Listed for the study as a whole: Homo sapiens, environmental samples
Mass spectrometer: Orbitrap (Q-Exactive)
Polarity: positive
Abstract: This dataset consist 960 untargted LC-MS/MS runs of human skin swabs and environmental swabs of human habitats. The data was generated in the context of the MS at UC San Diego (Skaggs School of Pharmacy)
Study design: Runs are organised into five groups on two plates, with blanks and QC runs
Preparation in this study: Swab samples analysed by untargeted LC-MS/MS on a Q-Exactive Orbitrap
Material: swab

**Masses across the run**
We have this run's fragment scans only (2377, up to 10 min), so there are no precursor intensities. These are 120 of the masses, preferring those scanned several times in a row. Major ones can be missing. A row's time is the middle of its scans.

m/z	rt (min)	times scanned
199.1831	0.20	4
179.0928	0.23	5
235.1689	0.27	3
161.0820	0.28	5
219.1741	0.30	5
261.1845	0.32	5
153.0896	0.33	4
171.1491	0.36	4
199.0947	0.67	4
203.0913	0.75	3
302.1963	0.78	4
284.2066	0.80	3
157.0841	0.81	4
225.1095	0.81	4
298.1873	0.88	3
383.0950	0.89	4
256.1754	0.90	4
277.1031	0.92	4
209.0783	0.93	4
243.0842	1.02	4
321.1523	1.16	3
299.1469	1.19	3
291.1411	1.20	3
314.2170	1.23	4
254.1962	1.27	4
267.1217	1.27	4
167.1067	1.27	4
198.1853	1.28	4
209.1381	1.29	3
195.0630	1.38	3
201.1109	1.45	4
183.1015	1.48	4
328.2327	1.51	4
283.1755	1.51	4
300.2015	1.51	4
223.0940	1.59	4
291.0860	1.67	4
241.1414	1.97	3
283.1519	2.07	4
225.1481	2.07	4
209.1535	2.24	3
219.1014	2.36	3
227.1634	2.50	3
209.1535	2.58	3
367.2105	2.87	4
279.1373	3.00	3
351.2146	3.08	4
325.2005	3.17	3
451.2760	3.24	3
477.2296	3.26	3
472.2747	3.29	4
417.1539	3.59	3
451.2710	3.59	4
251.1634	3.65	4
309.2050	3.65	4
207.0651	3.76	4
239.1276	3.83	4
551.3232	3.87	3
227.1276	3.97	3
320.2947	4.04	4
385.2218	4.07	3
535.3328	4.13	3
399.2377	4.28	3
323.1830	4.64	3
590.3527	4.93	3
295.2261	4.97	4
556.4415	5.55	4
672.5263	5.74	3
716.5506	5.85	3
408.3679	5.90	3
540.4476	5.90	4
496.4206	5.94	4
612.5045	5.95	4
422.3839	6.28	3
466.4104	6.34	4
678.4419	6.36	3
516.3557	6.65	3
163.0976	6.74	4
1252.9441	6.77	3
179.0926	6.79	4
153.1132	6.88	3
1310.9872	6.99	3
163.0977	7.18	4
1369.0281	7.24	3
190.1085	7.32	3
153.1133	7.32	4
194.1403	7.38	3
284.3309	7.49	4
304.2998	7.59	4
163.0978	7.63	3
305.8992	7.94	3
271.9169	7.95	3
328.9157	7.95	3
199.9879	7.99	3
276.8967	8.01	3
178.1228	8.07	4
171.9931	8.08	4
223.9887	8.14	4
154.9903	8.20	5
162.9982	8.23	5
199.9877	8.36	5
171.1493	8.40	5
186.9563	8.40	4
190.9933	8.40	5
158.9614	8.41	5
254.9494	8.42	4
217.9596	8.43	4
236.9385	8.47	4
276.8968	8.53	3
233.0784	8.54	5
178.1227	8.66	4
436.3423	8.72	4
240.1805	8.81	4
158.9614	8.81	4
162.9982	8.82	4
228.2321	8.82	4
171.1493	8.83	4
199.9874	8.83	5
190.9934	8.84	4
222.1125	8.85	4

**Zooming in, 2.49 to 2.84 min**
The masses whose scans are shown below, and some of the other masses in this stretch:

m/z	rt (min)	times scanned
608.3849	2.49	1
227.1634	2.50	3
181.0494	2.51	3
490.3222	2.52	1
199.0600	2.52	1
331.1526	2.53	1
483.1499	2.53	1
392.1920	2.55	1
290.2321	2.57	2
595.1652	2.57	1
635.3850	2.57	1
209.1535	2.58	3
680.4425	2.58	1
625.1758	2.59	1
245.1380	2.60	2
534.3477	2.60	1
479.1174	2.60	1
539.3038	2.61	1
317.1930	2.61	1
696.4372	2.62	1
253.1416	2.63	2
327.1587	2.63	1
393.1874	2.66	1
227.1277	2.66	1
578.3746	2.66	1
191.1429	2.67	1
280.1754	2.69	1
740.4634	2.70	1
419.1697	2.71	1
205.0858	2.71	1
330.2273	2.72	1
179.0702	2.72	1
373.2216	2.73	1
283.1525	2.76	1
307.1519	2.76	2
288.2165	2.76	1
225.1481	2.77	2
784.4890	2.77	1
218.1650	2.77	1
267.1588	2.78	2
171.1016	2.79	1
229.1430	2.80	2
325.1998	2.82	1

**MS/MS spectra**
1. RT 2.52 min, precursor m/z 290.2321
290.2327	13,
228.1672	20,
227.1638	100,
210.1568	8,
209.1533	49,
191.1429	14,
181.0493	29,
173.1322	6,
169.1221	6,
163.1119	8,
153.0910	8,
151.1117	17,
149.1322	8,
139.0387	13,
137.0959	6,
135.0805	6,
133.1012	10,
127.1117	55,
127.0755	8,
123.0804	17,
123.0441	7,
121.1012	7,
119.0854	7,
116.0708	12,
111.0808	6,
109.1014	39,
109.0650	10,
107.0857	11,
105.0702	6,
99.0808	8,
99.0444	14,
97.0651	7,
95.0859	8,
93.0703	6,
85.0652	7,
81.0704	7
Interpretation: Likely formula C15H28O4 ([M+NH4]+, ion C15H32NO4+). (p = 0.86).
Fragment ions:
  290.2327: precursor
  227.1638: C13H23O3+
  209.1533: C13H21O2+
  191.1429: C13H19O+
  173.1322: C13H17+
  153.0910: C9H13O2+
  151.1117: C10H15O+
  149.1322: C11H17+
  137.0959: C9H13O+
  135.0805: C9H11O+
  133.1012: C10H13+
  127.1117: C8H15O+
  127.0755: C7H11O2+
  123.0804: C8H11O+
  123.0441: C7H7O2+
  121.1012: C9H13+
  119.0854: C9H11+
  111.0808: C7H11O+
  109.1014: C8H13+
  109.0650: C7H9O+
  107.0857: C8H11+
  105.0702: C8H9+
  99.0808: C6H11O+
  99.0444: C5H7O2+
  97.0651: C6H9O+
  95.0859: C7H11+
  93.0703: C7H9+
  85.0652: C5H9O+
  81.0704: C6H9+

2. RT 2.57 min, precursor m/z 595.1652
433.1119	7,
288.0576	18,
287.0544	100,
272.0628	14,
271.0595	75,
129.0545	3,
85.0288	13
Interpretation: Composition C27H31O15+; not identified further. (p = 1.00).
Fragment ions:
  433.1119: C21H21O10+
  287.0544: C15H11O6+
  271.0595: C15H11O5+
  85.0288: C4H5O2+

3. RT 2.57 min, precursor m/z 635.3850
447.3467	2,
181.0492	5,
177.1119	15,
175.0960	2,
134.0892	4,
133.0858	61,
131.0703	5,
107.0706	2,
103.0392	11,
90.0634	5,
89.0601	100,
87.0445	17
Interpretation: Likely HO-PEG14-OH, OCCOCCOCCOCCOCCOCCOCCOCCOCCOCCOCCOCCOCCOCCO (C28H58O15, [M+H]+). (p = 0.83).
Fragment ions:
  181.0492: C9H9O4+
  177.1119: C8H17O4+ (*CCOCCOCCOCCO)
  133.0858: C6H13O3+ (*CCOCCOCCO)
  131.0703: C6H11O3+
  103.0392: C4H7O3+
  89.0601: C4H9O2+ (*CCOCCO)
  87.0445: C4H7O2+
Candidates for C28H58O15 [M+H]+, with the chance of each:
  0.83 HO-PEG14-OH, OCCOCCOCCOCCOCCOCCOCCOCCOCCOCCOCCOCCOCCOCCO
  0.17 none of these

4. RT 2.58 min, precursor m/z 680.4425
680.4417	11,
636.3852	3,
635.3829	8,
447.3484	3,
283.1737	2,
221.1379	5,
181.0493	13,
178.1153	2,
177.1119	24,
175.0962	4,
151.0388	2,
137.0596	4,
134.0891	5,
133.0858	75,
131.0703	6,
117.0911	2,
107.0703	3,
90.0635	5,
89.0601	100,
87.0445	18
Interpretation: Likely formula C30H62O15 ([M+NH4]+, ion C30H66NO15+). (p = 0.86). Likely class: Organooxygen compounds.
Fragment ions:
  680.4417: precursor
  635.3829: C28H59O15+
  221.1379: C10H21O5+
  181.0493: C9H9O4+
  177.1119: C8H17O4+
  175.0962: C8H15O4+
  133.0858: C6H13O3+
  131.0703: C6H11O3+
  89.0601: C4H9O2+
  87.0445: C4H7O2+
Candidates for C30H62O15 [M+NH4]+, with the chance of each:
  0.43 CCOCCOCCOCCOCCOCCOCCOCCOCCOCCOCCOCCOCCOCCOCCO
  0.17 OCCOCCOCCOCCOCCOCCOCCCCOCCOCCOCCOCCOCCOCCOCCO
  0.40 none of these

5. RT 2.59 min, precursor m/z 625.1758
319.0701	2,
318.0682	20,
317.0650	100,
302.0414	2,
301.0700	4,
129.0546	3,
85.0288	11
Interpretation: C28H32O16, seen as [M+H]+. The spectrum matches isorhamnetin-3-O-rutinoside, COc1cc(-c2oc3cc(O)cc(O)c3c(=O)c2OC2OC(COC3OC(C)C(O)C(O)C3O)C(O)C(O)C2O)ccc1O (MSI level 2). Could also be Isorhamnetin 3-O-neohesperidoside (COc1cc(-c2oc3cc(O)cc(O)c3c(=O)c2OC2OC(CO)C(O)C(O)C2OC2OC(C)C(O)C(O)C2O)ccc1O).
Fragment ions:
  317.0650: C16H13O7+
  129.0546: C6H9O3+
  85.0288: C4H5O2+

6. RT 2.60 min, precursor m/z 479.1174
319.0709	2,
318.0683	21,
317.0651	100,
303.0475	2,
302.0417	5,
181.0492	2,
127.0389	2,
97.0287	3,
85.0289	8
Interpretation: Neutral formula C22H22O12 ([M+H]+); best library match Isorhamnetin-3-O-glucoside, SMILES c1(O)ccc(-c2oc3cc(O)cc(O)c3c(=O)c2OC2OC(CO)C(O)C(O)C2O)cc1OC. Isomers are not excluded.
Fragment ions:
  317.0651: C16H13O7+
  127.0389: C6H7O3+
  97.0287: C5H5O2+
  85.0289: C4H5O2+

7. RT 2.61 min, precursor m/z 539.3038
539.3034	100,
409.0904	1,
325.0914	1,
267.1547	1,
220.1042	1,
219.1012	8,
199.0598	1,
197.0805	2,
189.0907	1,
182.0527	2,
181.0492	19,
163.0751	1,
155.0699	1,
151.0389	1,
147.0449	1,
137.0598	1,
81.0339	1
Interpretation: Tentatively COCCOCCOCCOCCOCCOCCOCCOCCOCCOCCOCCO (C23H48O12, [M+Na]+). This ion alone may not settle the call. (p = 0.63).
Fragment ions:
  539.3034: precursor
  219.1012: C13H15O3+
  199.0598: C9H11O5+
  197.0805: C10H13O4+
  189.0907: C12H13O2+
  181.0492: C9H9O4+
  155.0699: C8H11O3+
  151.0389: C8H7O3+

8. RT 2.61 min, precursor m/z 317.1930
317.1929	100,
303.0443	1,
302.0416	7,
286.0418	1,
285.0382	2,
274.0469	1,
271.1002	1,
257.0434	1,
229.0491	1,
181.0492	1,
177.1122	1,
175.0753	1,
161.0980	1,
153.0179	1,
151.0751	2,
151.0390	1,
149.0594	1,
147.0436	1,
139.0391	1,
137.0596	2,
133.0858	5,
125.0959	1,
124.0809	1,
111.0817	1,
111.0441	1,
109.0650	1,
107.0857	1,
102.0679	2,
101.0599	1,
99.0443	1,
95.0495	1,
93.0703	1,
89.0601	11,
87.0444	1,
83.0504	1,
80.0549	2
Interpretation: Likely formula C14H30O6 ([M+Na]+, ion C14H30NaO6+). This ion alone may not settle the call. (p = 0.71).
Fragment ions:
  317.1929: precursor
  177.1122: C8H17O4+
  151.0751: C9H11O2+
  137.0596: C8H9O2+
  133.0858: C6H13O3+
  125.0959: C8H13O+
  111.0441: C6H7O2+
  109.0650: C7H9O+
  107.0857: C8H11+
  101.0599: C5H9O2+
  99.0443: C5H7O2+
  95.0495: C6H7O+
  93.0703: C7H9+
  89.0601: C4H9O2+
  87.0444: C4H7O2+

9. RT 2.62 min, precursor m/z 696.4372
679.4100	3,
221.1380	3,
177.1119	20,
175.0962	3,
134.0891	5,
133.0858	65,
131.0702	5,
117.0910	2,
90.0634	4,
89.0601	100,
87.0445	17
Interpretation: Likely HO-PEG15-OH, OCCOCCOCCOCCOCCOCCOCCOCCOCCOCCOCCOCCOCCOCCOCCO (C30H62O16, [M+NH4]+). (p = 0.89). Likely class: Organooxygen compounds.
Fragment ions:
  177.1119: C8H17O4+ (*CCOCCOCCOCCO)
  133.0858: C6H13O3+ (*CCOCCOCCO)
  131.0702: C6H11O3+
  89.0601: C4H9O2+ (*CCOCCO)
  87.0445: C4H7O2+
Candidates for C30H62O16 [M+NH4]+, with the chance of each:
  0.89 HO-PEG15-OH, OCCOCCOCCOCCOCCOCCOCCOCCOCCOCCOCCOCCOCCOCCOCCO
  0.11 none of these

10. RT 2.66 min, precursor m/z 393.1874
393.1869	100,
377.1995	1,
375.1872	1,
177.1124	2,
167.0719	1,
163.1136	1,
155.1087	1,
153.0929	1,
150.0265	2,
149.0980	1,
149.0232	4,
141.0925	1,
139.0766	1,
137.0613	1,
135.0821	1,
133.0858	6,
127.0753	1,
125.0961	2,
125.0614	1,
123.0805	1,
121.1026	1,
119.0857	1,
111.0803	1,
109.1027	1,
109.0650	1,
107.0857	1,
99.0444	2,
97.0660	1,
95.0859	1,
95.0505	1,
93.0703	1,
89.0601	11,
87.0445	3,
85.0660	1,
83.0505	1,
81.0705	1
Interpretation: Best ion formula, uncertain: C19H30NaO7+. A better scan would help confirm this. (p = 0.79).
Fragment ions:
  393.1869: precursor
  177.1124: C8H17O4+
  149.0232: C8H5O3+
  133.0858: C6H13O3+
  127.0753: C7H11O2+
  125.0961: C8H13O+
  123.0805: C8H11O+
  119.0857: C9H11+
  111.0803: C7H11O+
  109.0650: C7H9O+
  107.0857: C8H11+
  99.0444: C5H7O2+
  95.0859: C7H11+
  93.0703: C7H9+
  89.0601: C4H9O2+
  87.0445: C4H7O2+
  81.0705: C6H9+

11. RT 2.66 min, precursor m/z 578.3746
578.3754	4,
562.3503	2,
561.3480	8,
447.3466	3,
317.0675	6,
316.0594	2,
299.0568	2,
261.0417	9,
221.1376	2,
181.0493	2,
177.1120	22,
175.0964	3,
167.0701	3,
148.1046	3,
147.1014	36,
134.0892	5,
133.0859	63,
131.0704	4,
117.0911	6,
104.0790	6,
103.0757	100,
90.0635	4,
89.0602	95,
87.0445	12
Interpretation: Likely COCCOCCOCCOCCOCCOCCOCCOCCOCCOCCOCCOCCO (C25H52O13, [M+NH4]+). (p = 0.70). Likely class: Organooxygen compounds.
Fragment ions:
  578.3754: precursor
  561.3480: C25H53O13+
  177.1120: C8H17O4+
  147.1014: C7H15O3+ (*CCOCCOCCOC)
  133.0859: C6H13O3+
  117.0911: C6H13O2+
  103.0757: C5H11O2+ (*CCOCCOC)
  89.0602: C4H9O2+
  87.0445: C4H7O2+
Candidates for C25H52O13 [M+NH4]+, with the chance of each:
  0.70 COCCOCCOCCOCCOCCOCCOCCOCCOCCOCCOCCOCCO
  0.30 none of these

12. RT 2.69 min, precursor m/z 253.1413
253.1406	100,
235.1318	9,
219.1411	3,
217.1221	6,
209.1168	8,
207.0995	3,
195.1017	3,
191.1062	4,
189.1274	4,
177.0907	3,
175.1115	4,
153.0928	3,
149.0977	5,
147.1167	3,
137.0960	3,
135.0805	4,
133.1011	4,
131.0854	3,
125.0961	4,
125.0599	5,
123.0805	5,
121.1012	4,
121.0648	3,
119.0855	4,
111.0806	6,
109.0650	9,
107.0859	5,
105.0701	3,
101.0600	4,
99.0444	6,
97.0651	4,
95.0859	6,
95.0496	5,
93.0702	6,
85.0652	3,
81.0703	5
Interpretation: Best ion formula, uncertain: C12H22NaO4+. The call may need more than this one scan. (p = 0.70).
Fragment ions:
  253.1406: precursor
  207.0995: C10H16NaO3+
  175.1115: C12H15O+
  147.1167: C11H15+
  137.0960: C9H13O+
  135.0805: C9H11O+
  133.1011: C10H13+
  131.0854: C10H11+
  125.0961: C8H13O+
  125.0599: C7H9O2+
  123.0805: C8H11O+
  121.1012: C9H13+
  121.0648: C8H9O+
  119.0855: C9H11+
  111.0806: C7H11O+
  109.0650: C7H9O+
  107.0859: C8H11+
  105.0701: C8H9+
  101.0600: C5H9O2+
  99.0444: C5H7O2+
  97.0651: C6H9O+
  95.0859: C7H11+
  95.0496: C6H7O+
  93.0702: C7H9+
  85.0652: C5H9O+
  81.0703: C6H9+

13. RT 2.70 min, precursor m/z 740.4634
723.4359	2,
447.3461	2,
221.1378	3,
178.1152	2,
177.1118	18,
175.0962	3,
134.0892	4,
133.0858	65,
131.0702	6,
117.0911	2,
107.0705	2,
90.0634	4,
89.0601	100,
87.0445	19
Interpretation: Likely HO-PEG16-OH, OCCOCCOCCOCCOCCOCCOCCOCCOCCOCCOCCOCCOCCOCCOCCOCCO (C32H66O17, [M+NH4]+). (p = 0.84). Likely class: Organooxygen compounds.
Fragment ions:
  177.1118: C8H17O4+ (*CCOCCOCCOCCO)
  133.0858: C6H13O3+ (*CCOCCOCCO)
  131.0702: C6H11O3+
  89.0601: C4H9O2+ (*CCOCCO)
  87.0445: C4H7O2+
Candidates for C32H66O17 [M+NH4]+, with the chance of each:
  0.84 HO-PEG16-OH, OCCOCCOCCOCCOCCOCCOCCOCCOCCOCCOCCOCCOCCOCCOCCOCCO
  0.16 none of these

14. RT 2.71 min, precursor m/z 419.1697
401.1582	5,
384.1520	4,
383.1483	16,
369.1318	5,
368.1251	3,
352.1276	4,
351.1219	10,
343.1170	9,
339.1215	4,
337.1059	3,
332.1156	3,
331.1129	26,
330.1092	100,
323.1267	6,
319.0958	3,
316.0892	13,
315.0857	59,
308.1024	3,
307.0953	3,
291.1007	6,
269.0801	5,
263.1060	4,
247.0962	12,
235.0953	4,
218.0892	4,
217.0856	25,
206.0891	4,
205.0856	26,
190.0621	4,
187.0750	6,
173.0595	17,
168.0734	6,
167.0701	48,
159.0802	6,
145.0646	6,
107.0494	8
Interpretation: [M+H]+ of C22H26O8; probably syringaresinol, COc1cc(C2OCC3C(c4cc(OC)c(O)c(OC)c4)OCC23)cc(OC)c1O or a near isomer. (p = 0.80).
Fragment ions:
  401.1582: C22H25O7+
  383.1483: C22H23O6+
  369.1318: C21H21O6+
  351.1219: C21H19O5+
  343.1170: C19H19O6+
  330.1092: C18H18O6+•
  323.1267: C20H19O4+
  315.0857: C17H15O6+
  291.1007: C19H15O3+
  269.0801: C16H13O4+
  247.0962: C14H15O4+
  217.0856: C13H13O3+
  205.0856: C12H13O3+
  187.0750: C12H11O2+
  173.0595: C11H9O2+
  167.0701: C9H11O3+
  159.0802: C11H11O+
  145.0646: C10H9O+
  107.0494: C7H7O+
Candidates for C22H26O8 [M+H]+, with the chance of each:
  0.44 syringaresinol, COc1cc(C2OCC3C(c4cc(OC)c(O)c(OC)c4)OCC23)cc(OC)c1O
  0.56 none of these

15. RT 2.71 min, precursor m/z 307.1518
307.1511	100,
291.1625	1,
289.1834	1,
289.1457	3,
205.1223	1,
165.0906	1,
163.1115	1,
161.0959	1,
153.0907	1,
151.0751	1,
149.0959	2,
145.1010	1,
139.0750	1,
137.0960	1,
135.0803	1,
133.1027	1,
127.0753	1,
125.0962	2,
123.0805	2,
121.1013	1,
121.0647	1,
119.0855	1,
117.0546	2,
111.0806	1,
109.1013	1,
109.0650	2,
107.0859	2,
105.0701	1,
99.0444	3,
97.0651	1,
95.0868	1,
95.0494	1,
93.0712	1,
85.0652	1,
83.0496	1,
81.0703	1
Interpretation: Likely formula C15H24O5 ([M+Na]+, ion C15H24NaO5+). (p = 0.87).
Fragment ions:
  307.1511: precursor
  205.1223: C13H17O2+
  165.0906: C10H13O2+
  163.1115: C11H15O+
  161.0959: C11H13O+
  153.0907: C9H13O2+
  151.0751: C9H11O2+
  149.0959: C10H13O+
  145.1010: C11H13+
  139.0750: C8H11O2+
  137.0960: C9H13O+
  135.0803: C9H11O+
  127.0753: C7H11O2+
  125.0962: C8H13O+
  123.0805: C8H11O+
  121.1013: C9H13+
  121.0647: C8H9O+
  119.0855: C9H11+
  117.0546: C5H9O3+
  111.0806: C7H11O+
  109.1013: C8H13+
  109.0650: C7H9O+
  107.0859: C8H11+
  105.0701: C8H9+
  99.0444: C5H7O2+
  97.0651: C6H9O+
  95.0494: C6H7O+
  85.0652: C5H9O+
  83.0496: C5H7O+
  81.0703: C6H9+

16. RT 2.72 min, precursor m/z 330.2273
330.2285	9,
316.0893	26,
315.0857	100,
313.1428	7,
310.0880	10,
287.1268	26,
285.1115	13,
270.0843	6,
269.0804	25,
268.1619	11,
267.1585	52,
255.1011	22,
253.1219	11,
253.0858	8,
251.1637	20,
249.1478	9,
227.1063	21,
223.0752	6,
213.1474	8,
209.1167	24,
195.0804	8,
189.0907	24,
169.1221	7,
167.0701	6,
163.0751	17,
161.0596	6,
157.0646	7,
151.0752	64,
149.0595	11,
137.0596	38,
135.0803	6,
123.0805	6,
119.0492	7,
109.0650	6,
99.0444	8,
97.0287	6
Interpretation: Likely formula C17H28O5 ([M+NH4]+, ion C17H32NO5+). Much of the strong signal is not assigned to this ion.

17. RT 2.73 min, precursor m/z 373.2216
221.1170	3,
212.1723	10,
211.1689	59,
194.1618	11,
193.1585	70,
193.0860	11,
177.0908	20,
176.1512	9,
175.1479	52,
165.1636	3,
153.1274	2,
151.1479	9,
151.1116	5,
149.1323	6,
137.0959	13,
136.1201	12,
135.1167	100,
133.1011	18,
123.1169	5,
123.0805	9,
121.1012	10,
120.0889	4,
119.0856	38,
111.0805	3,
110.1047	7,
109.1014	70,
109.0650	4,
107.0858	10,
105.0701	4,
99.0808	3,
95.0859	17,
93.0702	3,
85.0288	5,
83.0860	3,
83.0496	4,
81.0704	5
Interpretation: Likely formula C19H32O7 ([M+H]+, ion C19H33O7+). (p = 0.98).
Fragment ions:
  211.1689: C13H23O2+
  193.1585: C13H21O+
  193.0860: C11H13O3+
  177.0908: C11H13O2+
  175.1479: C13H19+
  151.1479: C11H19+
  151.1116: C10H15O+
  149.1323: C11H17+
  137.0959: C9H13O+
  135.1167: C10H15+
  133.1011: C10H13+
  123.1169: C9H15+
  123.0805: C8H11O+
  121.1012: C9H13+
  119.0856: C9H11+
  109.1014: C8H13+
  109.0650: C7H9O+
  107.0858: C8H11+
  95.0859: C7H11+
  85.0288: C4H5O2+
  83.0496: C5H7O+
  81.0704: C6H9+
Candidates for C19H32O7 [M+H]+, with the chance of each:
  0.12 CC1=CC(=O)CC(C)(C)C1CCC(C)OC1OC(CO)C(O)C(O)C1O
  0.88 none of these

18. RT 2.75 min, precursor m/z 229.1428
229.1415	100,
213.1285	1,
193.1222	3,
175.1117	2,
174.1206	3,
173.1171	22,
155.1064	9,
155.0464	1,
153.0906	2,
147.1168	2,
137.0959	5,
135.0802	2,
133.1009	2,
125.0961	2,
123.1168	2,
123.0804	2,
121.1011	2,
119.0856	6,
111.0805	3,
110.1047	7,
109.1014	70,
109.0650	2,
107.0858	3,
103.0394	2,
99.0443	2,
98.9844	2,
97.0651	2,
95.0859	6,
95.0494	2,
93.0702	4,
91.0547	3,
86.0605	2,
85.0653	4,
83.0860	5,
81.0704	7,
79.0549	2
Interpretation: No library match. Formula candidates: C12H21O4+ 0.80. Top candidate: [M+H]+ of C12H20O4. If C12H21O4+: peaks explained: 193.1222 C12H17O2+, 173.1171 C9H17O3+, 155.1064 C9H15O2+, 137.0959 C9H13O+, 119.0856 C9H11+, 111.0805 C7H11O+, 109.1014 C8H13+, 107.0858 C8H11+, 95.0859 C7H11+, 93.0702 C7H9+, 91.0547 C7H7+, 85.0653 C5H9O+, 83.0860 C6H11+, 81.0704 C6H9+.

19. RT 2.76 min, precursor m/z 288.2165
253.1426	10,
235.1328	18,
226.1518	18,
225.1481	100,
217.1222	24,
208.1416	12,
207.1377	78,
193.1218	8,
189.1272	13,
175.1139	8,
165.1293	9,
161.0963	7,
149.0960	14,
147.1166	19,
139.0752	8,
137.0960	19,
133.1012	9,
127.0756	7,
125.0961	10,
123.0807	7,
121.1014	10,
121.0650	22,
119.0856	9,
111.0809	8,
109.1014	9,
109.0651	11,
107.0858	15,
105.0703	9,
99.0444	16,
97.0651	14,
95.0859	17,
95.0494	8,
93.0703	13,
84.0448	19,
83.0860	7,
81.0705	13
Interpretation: Best ion formula, uncertain: C15H30NO4+. (p = 0.86).
Fragment ions:
  225.1481: C13H21O3+
  207.1377: C13H19O2+
  193.1218: C12H17O2+
  189.1272: C13H17O+
  149.0960: C10H13O+
  147.1166: C11H15+
  139.0752: C8H11O2+
  137.0960: C9H13O+
  133.1012: C10H13+
  127.0756: C7H11O2+
  125.0961: C8H13O+
  123.0807: C8H11O+
  121.1014: C9H13+
  121.0650: C8H9O+
  119.0856: C9H11+
  111.0809: C7H11O+
  109.1014: C8H13+
  109.0651: C7H9O+
  107.0858: C8H11+
  105.0703: C8H9+
  99.0444: C5H7O2+
  97.0651: C6H9O+
  95.0859: C7H11+
  95.0494: C6H7O+
  93.0703: C7H9+
  83.0860: C6H11+
  81.0705: C6H9+

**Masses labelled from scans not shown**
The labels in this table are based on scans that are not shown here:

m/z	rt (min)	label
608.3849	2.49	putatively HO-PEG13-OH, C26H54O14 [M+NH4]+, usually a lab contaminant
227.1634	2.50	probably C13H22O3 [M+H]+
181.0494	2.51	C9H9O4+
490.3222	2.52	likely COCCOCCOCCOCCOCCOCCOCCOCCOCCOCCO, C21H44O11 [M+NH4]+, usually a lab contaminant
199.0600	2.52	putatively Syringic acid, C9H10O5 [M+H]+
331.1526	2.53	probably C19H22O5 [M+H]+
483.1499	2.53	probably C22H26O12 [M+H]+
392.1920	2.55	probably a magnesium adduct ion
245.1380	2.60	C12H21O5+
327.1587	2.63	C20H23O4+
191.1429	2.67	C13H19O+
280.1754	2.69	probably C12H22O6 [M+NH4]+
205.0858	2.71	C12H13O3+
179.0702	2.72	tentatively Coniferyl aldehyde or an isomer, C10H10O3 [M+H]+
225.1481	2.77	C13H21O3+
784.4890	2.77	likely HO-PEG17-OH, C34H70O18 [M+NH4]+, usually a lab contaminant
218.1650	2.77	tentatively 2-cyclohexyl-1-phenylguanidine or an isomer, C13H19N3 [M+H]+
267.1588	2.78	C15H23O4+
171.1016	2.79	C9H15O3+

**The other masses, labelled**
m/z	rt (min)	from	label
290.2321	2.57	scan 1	probably C15H28O4 [M+NH4]+
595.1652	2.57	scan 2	C27H31O15+
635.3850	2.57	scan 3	likely HO-PEG14-OH, C28H58O15 [M+H]+, usually a lab contaminant
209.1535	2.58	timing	probably [M+H-H2O]+ of the molecule that gives 227.1634 (C13H22O3)
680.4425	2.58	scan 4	probably C30H62O15 [M+NH4]+, in a PEG-type series, so probably a contaminant
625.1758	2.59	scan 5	putatively isorhamnetin-3-O-rutinoside or an isomer, C28H32O16 [M+H]+
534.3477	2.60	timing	probably [M+NH4]+ of the molecule that gives 539.3038 (tentatively COCCOCCOCCOCCOCCOCCOCCOCCOCCOCCOCCO), usually a lab contaminant
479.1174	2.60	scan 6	putatively Isorhamnetin-3-O-glucoside or an isomer, C22H22O12 [M+H]+
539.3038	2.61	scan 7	tentatively COCCOCCOCCOCCOCCOCCOCCOCCOCCOCCOCCO, C23H48O12 [M+Na]+, usually a lab contaminant
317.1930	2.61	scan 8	probably C14H30O6 [M+Na]+
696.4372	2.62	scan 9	likely HO-PEG15-OH, C30H62O16 [M+NH4]+, usually a lab contaminant
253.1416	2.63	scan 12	tentatively C12H22NaO4+
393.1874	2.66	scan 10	tentatively C19H30NaO7+
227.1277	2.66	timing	probably [M+H-2H2O]+ of the molecule that gives 280.1754 (C12H22O6)
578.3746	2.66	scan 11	likely COCCOCCOCCOCCOCCOCCOCCOCCOCCOCCOCCOCCO, C25H52O13 [M+NH4]+, usually a lab contaminant
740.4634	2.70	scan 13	likely HO-PEG16-OH, C32H66O17 [M+NH4]+, usually a lab contaminant
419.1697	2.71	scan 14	likely syringaresinol or an isomer, C22H26O8 [M+H]+
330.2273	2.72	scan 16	probably C17H28O5 [M+NH4]+ (the spectrum may be mixed)
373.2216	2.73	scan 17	probably C19H32O7 [M+H]+
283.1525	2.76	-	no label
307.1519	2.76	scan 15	probably C15H24O5 [M+Na]+
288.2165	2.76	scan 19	tentatively C15H30NO4+
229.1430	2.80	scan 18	no label
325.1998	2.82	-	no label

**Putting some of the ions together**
- At 2.50 min, 2 masses probably come from one molecule, C13H22O3: 227.1634 [M+H]+ and 209.1535 [M+H-H2O]+.
- At 2.61 min, 2 masses probably come from one molecule, tentatively COCCOCCOCCOCCOCCOCCOCCOCCOCCOCCOCCO (C23H48O12), usually a lab contaminant: 539.3038 [M+Na]+ and 534.3477 [M+NH4]+.
- At 2.69 min, 2 masses probably come from one molecule, C12H22O6: 280.1754 [M+NH4]+ and 227.1277 [M+H-2H2O]+.